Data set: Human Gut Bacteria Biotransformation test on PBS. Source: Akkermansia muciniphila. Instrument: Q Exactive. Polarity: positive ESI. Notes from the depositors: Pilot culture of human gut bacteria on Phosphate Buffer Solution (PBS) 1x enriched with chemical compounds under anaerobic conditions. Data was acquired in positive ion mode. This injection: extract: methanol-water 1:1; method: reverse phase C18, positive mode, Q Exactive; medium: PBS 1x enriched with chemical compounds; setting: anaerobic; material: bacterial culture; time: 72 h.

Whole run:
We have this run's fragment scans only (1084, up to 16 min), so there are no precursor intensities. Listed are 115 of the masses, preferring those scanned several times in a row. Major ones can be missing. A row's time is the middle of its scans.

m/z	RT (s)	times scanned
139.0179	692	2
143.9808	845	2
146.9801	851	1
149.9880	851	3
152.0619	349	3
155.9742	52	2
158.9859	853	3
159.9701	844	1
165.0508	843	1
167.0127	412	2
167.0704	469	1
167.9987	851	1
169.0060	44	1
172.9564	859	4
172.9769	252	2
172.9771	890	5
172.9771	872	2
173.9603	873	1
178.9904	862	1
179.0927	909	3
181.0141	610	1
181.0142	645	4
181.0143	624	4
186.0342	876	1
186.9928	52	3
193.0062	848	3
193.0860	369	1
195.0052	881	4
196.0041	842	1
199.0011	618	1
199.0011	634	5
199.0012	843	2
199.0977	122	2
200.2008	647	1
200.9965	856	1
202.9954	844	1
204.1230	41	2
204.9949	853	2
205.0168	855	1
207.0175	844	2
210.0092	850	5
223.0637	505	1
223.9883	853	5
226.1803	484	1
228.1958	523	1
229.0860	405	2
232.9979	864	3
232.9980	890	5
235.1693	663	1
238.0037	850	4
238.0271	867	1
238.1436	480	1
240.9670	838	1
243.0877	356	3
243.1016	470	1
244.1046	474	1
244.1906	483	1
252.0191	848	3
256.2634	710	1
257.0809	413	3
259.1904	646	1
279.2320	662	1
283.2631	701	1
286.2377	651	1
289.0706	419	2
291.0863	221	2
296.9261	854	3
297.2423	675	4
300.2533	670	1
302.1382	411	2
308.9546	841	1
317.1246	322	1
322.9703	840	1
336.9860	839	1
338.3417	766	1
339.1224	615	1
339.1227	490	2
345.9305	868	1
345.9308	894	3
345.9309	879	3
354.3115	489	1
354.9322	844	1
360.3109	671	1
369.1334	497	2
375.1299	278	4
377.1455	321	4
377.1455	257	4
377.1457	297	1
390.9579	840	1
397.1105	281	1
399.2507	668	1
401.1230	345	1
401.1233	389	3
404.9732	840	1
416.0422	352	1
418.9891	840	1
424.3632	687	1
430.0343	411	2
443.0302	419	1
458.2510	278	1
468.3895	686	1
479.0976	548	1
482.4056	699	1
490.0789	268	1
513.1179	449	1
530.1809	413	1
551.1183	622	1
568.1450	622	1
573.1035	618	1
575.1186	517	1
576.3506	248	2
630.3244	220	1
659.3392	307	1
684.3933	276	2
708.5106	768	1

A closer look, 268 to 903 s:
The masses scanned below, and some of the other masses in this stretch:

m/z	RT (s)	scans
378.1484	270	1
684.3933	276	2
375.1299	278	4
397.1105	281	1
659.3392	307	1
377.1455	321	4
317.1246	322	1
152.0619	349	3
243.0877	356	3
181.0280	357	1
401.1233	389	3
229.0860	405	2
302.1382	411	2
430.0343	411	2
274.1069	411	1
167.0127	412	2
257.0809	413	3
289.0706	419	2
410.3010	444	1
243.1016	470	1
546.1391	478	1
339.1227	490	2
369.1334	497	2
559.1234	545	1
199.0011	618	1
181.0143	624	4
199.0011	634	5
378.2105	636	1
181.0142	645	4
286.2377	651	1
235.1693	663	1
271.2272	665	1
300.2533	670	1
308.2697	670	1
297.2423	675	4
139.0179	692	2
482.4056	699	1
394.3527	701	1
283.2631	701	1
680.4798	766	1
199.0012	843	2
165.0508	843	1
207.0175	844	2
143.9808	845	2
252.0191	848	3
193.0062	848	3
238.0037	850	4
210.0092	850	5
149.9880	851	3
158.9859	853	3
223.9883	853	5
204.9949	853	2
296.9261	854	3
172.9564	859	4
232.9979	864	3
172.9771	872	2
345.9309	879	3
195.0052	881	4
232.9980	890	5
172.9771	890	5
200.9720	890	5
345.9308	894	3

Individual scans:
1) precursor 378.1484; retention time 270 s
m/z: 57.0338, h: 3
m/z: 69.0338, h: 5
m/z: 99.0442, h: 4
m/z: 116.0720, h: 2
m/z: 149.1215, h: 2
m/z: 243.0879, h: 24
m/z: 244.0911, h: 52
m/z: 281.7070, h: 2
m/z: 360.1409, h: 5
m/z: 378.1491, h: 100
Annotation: Unknown.

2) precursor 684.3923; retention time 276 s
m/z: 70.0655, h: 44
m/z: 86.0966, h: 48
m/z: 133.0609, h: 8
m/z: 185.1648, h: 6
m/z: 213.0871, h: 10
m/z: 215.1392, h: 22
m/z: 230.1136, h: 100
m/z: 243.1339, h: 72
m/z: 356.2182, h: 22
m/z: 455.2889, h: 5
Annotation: Likely formula C31H53N7O10 ([M+H]+, ion C31H54N7O10+). Confidence 0.98.
Assigned peaks: 70.0655 C4H8N+ | 86.0966 C5H12N+ | 133.0609 C4H9N2O3+ | 185.1648 C10H21N2O+ | 213.0871 C9H13N2O4+ | 215.1392 C10H19N2O3+ | 230.1136 C9H16N3O4+ | 243.1339 C11H19N2O4+ | 356.2182 C17H30N3O5+

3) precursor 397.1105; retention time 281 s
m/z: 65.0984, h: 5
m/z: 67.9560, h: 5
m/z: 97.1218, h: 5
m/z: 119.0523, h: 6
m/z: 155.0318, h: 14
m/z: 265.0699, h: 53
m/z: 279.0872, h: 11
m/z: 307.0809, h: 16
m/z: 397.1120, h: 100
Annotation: Likely formula C17H18N4O6 ([M+Na]+, ion C17H18N4NaO6+). Confidence 0.93.
Assigned peaks: 155.0318 C5H8NaO4+ | 265.0699 C12H10N4NaO2+ (loss of C5H8O4) | 307.0809 C14H12N4NaO3+ (loss of C3H6O3) | 397.1120 C17H18N4NaO6+ (precursor)
Possible structures for C17H18N4O6 [M+Na]+ (probability): Cc1cc2nc3c(=O)[nH]c(=O)nc-3n(CC(O)C(O)C(=O)CO)c2cc1C 0.23 | none of these 0.77

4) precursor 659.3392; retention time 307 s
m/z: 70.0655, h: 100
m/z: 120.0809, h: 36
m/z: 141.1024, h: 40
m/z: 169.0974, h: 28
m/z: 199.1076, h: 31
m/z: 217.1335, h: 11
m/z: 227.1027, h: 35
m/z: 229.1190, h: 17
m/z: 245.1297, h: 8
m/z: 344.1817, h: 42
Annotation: Likely formula C32H46N6O9 ([M+H]+, ion C32H47N6O9+). Confidence 0.99.
Assigned peaks: 70.0655 C4H8N+ | 120.0809 C8H10N+ | 141.1024 C7H13N2O+ | 169.0974 C8H13N2O2+ | 199.1076 C9H15N2O3+ | 217.1335 C13H17N2O+ | 227.1027 C10H15N2O4+ | 344.1817 C15H26N3O6+
Possible structures for C32H46N6O9 [M+H]+ (probability): CC(N)C(=O)N1CCCC1C(=O)NC(Cc1ccccc1)C(=O)N1CCCC1C(=O)NC(CCC(=O)O)C(=O)NC(C(=O)O)C(C)C (in silico) 0.24 | none of these 0.76

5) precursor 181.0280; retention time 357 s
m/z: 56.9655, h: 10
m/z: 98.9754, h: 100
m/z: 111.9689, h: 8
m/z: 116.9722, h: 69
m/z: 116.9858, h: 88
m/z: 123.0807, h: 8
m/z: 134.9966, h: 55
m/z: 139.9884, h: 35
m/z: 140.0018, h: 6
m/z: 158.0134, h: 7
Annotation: Reads as inorganic or metal-containing ion. Confidence 0.80.

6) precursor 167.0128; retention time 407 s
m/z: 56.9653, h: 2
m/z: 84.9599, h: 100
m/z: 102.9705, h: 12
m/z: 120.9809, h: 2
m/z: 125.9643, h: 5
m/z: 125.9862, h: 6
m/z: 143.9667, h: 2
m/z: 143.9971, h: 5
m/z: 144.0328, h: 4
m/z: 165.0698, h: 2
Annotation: Reads as inorganic or metal-containing ion. Confidence 0.80.

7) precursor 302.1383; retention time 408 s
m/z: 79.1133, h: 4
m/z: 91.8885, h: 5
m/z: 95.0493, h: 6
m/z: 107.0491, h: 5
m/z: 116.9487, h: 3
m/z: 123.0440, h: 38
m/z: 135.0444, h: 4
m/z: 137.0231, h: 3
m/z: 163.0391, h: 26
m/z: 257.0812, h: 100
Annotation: Ion C17H20NO4+; neutral C17H19NO4, RDBE 9; structure open.
Assigned peaks: 95.0493 C6H7O+ | 107.0491 C7H7O+ (loss of C10H13NO3) | 123.0440 C7H7O2+ (loss of C10H13NO2) | 135.0444 C8H7O2+ (loss of C9H13NO2) | 163.0391 C9H7O3+ (loss of C8H13NO) | 257.0812 C15H13O4+ (loss of C2H7N)

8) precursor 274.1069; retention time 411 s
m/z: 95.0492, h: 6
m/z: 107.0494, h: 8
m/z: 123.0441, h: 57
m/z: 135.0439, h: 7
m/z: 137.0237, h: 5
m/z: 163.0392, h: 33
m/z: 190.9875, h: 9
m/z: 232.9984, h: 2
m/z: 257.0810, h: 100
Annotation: Ion formula probably C15H16NO4+. Confidence 0.74.
Assigned peaks: 95.0492 C6H7O+ (loss of C9H9NO3) | 107.0494 C7H7O+ (loss of C8H9NO3) | 123.0441 C7H7O2+ (loss of C8H9NO2) | 135.0439 C8H7O2+ (loss of C7H9NO2) | 137.0237 C7H5O3+ (loss of C8H11NO) | 163.0392 C9H7O3+ (loss of C6H9NO) | 257.0810 C15H13O4+ (loss of NH3)

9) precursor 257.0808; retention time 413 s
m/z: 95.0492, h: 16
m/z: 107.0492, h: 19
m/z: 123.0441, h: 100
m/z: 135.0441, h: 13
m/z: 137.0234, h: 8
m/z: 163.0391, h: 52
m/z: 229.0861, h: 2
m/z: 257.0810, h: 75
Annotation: [M+H]+, C15H12O4, O=C1c2ccc(O)cc2OCC1c1ccc(O)cc1, Dihydrodaidzein [level 2].
Assigned peaks: 95.0492 C6H7O+ (piece *c1ccc(O)cc1) | 107.0492 C7H7O+ (loss of C8H6O3) | 123.0441 C7H7O2+ (loss of C8H6O2) | 135.0441 C8H7O2+ (loss of C7H6O2) | 137.0234 C7H5O3+ (loss of C8H8O) | 163.0391 C9H7O3+ (piece *C1COc2cc(O)ccc2C1=O) | 229.0861 C14H13O3+ (loss of CO) | 257.0810 C15H13O4+ (precursor)

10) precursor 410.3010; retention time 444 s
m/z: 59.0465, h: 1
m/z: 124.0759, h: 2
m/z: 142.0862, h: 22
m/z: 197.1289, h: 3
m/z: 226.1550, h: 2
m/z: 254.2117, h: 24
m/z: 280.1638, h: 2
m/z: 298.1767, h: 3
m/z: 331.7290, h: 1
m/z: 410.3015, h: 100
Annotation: Likely formula C22H39N3O4 ([M+H]+, ion C22H40N3O4+). Confidence 0.95.
Assigned peaks: 124.0759 C7H10NO+ | 142.0862 C7H12NO2+ | 197.1289 C10H17N2O2+ | 226.1550 C11H20N3O2+ (loss of C11H20O2) | 254.2117 C15H28NO2+ (loss of C7H12N2O2) | 298.1767 C14H24N3O4+ (loss of C8H16) | 410.3015 C22H40N3O4+ (precursor)

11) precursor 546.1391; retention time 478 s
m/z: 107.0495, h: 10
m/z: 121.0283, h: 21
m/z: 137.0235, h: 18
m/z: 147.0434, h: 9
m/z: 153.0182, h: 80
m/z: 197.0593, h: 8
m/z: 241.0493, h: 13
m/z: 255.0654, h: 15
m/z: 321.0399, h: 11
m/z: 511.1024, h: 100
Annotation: Tentative formulas, best first: C29H24NO10+ 0.61; C21H28N3O12S+ 0.18. If C29H24NO10+: fragment formulas: 511.1024 C29H19O9+, 255.0654 C15H11O4+, 241.0493 C14H9O4+, 197.0593 C13H9O2+, 153.0182 C7H5O4+, 147.0434 C9H7O2+, 137.0235 C7H5O3+, 121.0283 C7H5O2+, 107.0495 C7H7O+. Losses from the precursor: H2O + NH3 to 511.1024.

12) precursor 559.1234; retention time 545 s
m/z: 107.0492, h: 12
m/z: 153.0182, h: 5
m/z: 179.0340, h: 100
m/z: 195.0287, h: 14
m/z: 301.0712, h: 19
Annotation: Ion formula probably C30H23O11+. Confidence 0.53.
Assigned peaks: 107.0492 C7H7O+ | 153.0182 C7H5O4+ | 179.0340 C9H7O4+ | 195.0287 C9H7O5+ | 301.0712 C16H13O6+

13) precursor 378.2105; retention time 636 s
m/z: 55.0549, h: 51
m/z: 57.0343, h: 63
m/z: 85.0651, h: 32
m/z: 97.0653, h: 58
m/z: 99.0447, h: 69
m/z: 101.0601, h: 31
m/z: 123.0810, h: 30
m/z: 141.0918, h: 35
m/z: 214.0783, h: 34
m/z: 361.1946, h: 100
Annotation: No confident match or formula.

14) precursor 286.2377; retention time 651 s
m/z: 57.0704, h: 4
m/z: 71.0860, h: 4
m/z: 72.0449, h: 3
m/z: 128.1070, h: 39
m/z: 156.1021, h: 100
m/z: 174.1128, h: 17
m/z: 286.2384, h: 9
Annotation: Likely formula C16H31NO3 ([M+H]+, ion C16H32NO3+). Confidence 0.71.
Assigned peaks: 71.0860 C5H11+ | 128.1070 C7H14NO+ (loss of C9H18O2) | 156.1021 C8H14NO2+ (loss of C8H18O) | 174.1128 C8H16NO3+ (loss of C8H16) | 286.2384 C16H32NO3+ (precursor)

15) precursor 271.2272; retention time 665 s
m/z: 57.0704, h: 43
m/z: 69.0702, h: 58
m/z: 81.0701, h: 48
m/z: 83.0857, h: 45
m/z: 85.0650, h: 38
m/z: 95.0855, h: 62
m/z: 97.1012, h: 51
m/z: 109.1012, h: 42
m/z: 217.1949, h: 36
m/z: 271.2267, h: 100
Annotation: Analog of 12-Hydroxy lauric acid (O=C(O)CCCCCCCCCCCO); mass difference +54.0470, +C4H6. So [M+H]+ of C16H30O3. The formula is firmer than the structure.
Assigned peaks: 57.0704 C4H9+ | 69.0702 C5H9+ | 81.0701 C6H9+ (loss of C10H22O3) | 83.0857 C6H11+ (loss of C10H20O3) | 85.0650 C5H9O+ (loss of C11H22O2) | 95.0855 C7H11+ (loss of C9H20O3) | 97.1012 C7H13+ (loss of C9H18O3) | 109.1012 C8H13+ (loss of C8H18O3) | 217.1949 C16H25+ (loss of 3 H2O) | 271.2267 C16H31O3+ (precursor)

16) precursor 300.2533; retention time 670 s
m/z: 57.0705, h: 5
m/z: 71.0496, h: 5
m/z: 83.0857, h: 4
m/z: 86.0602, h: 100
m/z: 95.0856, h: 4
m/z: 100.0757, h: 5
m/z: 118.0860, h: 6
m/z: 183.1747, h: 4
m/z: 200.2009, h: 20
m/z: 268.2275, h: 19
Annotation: Likely formula C17H33NO3 ([M+H]+, ion C17H34NO3+). Confidence 0.86.
Assigned peaks: 57.0705 C4H9+ | 71.0496 C4H7O+ | 83.0857 C6H11+ | 86.0602 C4H8NO+ | 95.0856 C7H11+ | 100.0757 C5H10NO+ | 118.0860 C5H12NO2+ (loss of C12H22O) | 200.2009 C12H26NO+ (loss of C5H8O2) | 268.2275 C16H30NO2+ (loss of CH4O)

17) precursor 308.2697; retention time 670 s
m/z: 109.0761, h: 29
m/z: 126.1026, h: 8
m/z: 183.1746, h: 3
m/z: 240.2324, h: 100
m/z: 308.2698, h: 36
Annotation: Likely formula C18H33N3O ([M+H]+, ion C18H34N3O+). Confidence 0.99.
Assigned peaks: 109.0761 C6H9N2+ (loss of C12H25NO) | 126.1026 C6H12N3+ (loss of C12H22O) | 240.2324 C15H30NO+ (loss of C3H4N2) | 308.2698 C18H34N3O+ (precursor)
Possible structures for C18H33N3O [M+H]+ (probability): CCCCCCCCCCCC(=O)NCCCn1cccn1 (in silico) 0.15 | N-(3-imidazol-1-ylpropyl)dodecanamide, CCCCCCCCCCCC(=O)NCCCn1ccnc1 0.03 | none of these 0.82

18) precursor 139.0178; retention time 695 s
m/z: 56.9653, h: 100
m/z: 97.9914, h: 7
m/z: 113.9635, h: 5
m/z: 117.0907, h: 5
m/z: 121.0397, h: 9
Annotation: Likely calcium adduct ion: CaC4H7N2O+. This scan alone may not settle the call. Confidence 0.90.

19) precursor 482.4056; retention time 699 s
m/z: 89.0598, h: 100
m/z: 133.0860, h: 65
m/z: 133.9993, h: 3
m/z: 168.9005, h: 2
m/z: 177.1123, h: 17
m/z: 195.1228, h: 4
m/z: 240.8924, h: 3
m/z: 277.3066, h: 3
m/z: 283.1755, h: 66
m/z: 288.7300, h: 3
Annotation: Likely formula C25H52O7 ([M+NH4]+, ion C25H56NO7+). Confidence 0.93. Likely class: Organooxygen compounds.
Assigned peaks: 195.1228 C8H19O5+ | 283.1755 C12H27O7+ (loss of C13H29N)
Possible structures for C25H52O7 [M+NH4]+ (probability): CCCCCCCCCCCCCOCCOCCOCCOCCOCCOCCO 0.28 | CCCCCCCCCCCC(C)OCCOCCOCCOCCOCCOCCO (in silico) 0.06 | none of these 0.66

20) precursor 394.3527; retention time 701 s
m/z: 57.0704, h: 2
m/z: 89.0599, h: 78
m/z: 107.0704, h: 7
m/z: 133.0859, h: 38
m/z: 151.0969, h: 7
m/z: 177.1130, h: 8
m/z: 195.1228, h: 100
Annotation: Likely formula C21H44O5 ([M+NH4]+, ion C21H48NO5+). Confidence 0.98.
Assigned peaks: 107.0704 C4H11O3+ | 151.0969 C6H15O4+ | 195.1228 C8H19O5+ (loss of C13H29N)
Possible structures for C21H44O5 [M+NH4]+ (probability): 2-[2-[2-(2-tridecoxyethoxy)ethoxy]ethoxy]ethanol, CCCCCCCCCCCCCOCCOCCOCCOCCO 0.13 | 2-[2-[2-(2-tridecan-7-yloxyethoxy)ethoxy]ethoxy]ethanol, CCCCCCC(CCCCCC)OCCOCCOCCOCCO 0.06 | CCCCCCCCCCCC(C)OCCOCCOCCOCCO (in silico) 0.04 | none of these 0.77

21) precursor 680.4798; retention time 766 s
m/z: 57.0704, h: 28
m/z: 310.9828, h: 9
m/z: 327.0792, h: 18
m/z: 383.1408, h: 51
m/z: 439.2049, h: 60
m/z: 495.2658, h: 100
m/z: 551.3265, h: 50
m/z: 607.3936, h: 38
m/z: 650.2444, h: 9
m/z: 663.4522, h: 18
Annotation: [M+NH4]+ of C42H63O4P, probably Tris(2,4-di-tert-butylphenyl)phosphate, CC(C)(C)c1ccc(OP(=O)(Oc2ccc(C(C)(C)C)cc2C(C)(C)C)Oc2ccc(C(C)(C)C)cc2C(C)(C)C)c(C(C)(C)C)c1. Confidence 0.82.
Assigned peaks: 57.0704 C4H9+ (piece *C(C)(C)C) | 327.0792 C18H16O4P+ | 383.1408 C22H24O4P+ | 439.2049 C26H32O4P+ | 495.2658 C30H40O4P+ (loss of C12H27N) | 663.4522 C42H64O4P+ (loss of NH3)
Possible structures for C42H63O4P [M+NH4]+ (probability): Tris(2,4-di-tert-butylphenyl)phosphate, CC(C)(C)c1ccc(OP(=O)(Oc2ccc(C(C)(C)C)cc2C(C)(C)C)Oc2ccc(C(C)(C)C)cc2C(C)(C)C)c(C(C)(C)C)c1 0.82 | none of these 0.18

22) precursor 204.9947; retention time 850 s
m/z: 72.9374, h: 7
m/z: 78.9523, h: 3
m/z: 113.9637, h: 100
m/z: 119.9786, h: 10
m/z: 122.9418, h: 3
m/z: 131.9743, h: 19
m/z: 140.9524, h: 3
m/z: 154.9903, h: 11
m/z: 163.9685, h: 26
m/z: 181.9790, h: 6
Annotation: Reads as inorganic or metal-containing ion. Confidence 0.80.

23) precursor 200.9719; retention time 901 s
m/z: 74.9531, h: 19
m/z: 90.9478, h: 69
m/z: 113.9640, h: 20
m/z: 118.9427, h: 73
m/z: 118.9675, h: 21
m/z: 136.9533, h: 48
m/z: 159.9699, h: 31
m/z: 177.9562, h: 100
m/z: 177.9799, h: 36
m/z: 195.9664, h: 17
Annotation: Reads as inorganic or metal-containing ion. Confidence 0.80.

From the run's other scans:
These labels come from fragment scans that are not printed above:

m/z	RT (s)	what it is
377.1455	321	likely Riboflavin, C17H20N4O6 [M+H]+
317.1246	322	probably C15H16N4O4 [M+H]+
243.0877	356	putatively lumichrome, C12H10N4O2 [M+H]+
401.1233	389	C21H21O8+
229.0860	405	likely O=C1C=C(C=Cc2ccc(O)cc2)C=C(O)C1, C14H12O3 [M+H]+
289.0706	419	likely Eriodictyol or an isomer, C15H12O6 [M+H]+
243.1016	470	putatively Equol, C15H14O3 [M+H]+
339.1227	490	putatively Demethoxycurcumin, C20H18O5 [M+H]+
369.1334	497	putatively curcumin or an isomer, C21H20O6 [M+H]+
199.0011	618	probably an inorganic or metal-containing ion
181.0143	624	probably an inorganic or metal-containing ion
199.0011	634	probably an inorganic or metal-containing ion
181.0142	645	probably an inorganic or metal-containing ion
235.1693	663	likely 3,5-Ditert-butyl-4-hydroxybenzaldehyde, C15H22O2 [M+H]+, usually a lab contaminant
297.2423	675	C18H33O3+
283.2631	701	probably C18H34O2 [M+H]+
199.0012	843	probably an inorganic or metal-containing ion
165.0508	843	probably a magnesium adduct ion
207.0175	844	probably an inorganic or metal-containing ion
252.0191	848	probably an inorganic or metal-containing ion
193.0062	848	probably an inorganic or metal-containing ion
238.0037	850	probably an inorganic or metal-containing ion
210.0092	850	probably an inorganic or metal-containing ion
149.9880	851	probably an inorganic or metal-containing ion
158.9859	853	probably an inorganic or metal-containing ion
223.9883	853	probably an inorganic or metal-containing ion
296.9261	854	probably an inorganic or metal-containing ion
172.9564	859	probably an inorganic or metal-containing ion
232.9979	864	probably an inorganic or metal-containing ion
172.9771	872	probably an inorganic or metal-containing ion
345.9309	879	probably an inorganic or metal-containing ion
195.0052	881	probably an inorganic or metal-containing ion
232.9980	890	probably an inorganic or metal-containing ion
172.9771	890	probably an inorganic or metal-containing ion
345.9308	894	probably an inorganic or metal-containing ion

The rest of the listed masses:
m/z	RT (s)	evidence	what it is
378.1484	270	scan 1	unlabelled
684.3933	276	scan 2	probably C31H53N7O10 [M+H]+
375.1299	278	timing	probably [M+H]+ of the molecule that gives 397.1105 (C17H18N4O6)
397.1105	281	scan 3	probably C17H18N4O6 [M+Na]+
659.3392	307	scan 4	probably C32H46N6O9 [M+H]+
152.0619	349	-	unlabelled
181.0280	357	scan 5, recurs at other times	probably an inorganic or metal-containing ion (perhaps background, or a peak's tail)
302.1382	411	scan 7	C17H20NO4+
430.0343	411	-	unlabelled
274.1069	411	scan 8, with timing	probably [M+NH4]+ of the molecule that gives 257.0809 (putatively Dihydrodaidzein)
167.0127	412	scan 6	probably an inorganic or metal-containing ion
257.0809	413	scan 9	putatively Dihydrodaidzein, C15H12O4 [M+H]+
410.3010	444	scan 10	probably C22H39N3O4 [M+H]+
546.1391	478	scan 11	unlabelled
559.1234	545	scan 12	tentatively C30H23O11+
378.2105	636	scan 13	unlabelled
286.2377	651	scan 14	probably C16H31NO3 [M+H]+
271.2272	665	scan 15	probably C16H30O3 [M+H]+
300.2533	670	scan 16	probably C17H33NO3 [M+H]+
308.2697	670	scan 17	probably C18H33N3O [M+H]+
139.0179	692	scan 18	probably a calcium adduct ion
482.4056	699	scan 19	probably C25H52O7 [M+NH4]+
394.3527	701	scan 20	probably C21H44O5 [M+NH4]+
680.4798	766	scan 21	likely Tris(2,4-di-tert-butylphenyl)phosphate, C42H63O4P [M+NH4]+, usually a lab contaminant
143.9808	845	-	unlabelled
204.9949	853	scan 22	probably an inorganic or metal-containing ion
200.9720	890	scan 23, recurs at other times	probably an inorganic or metal-containing ion (perhaps background, or a peak's tail)

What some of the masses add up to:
- At 281 s, 2 masses probably come from one molecule, C17H18N4O6: 397.1105 [M+Na]+ and 375.1299 [M+H]+.
- At 413 s, 2 masses probably come from one molecule, putatively Dihydrodaidzein (C15H12O4): 257.0809 [M+H]+ and 274.1069 [M+NH4]+.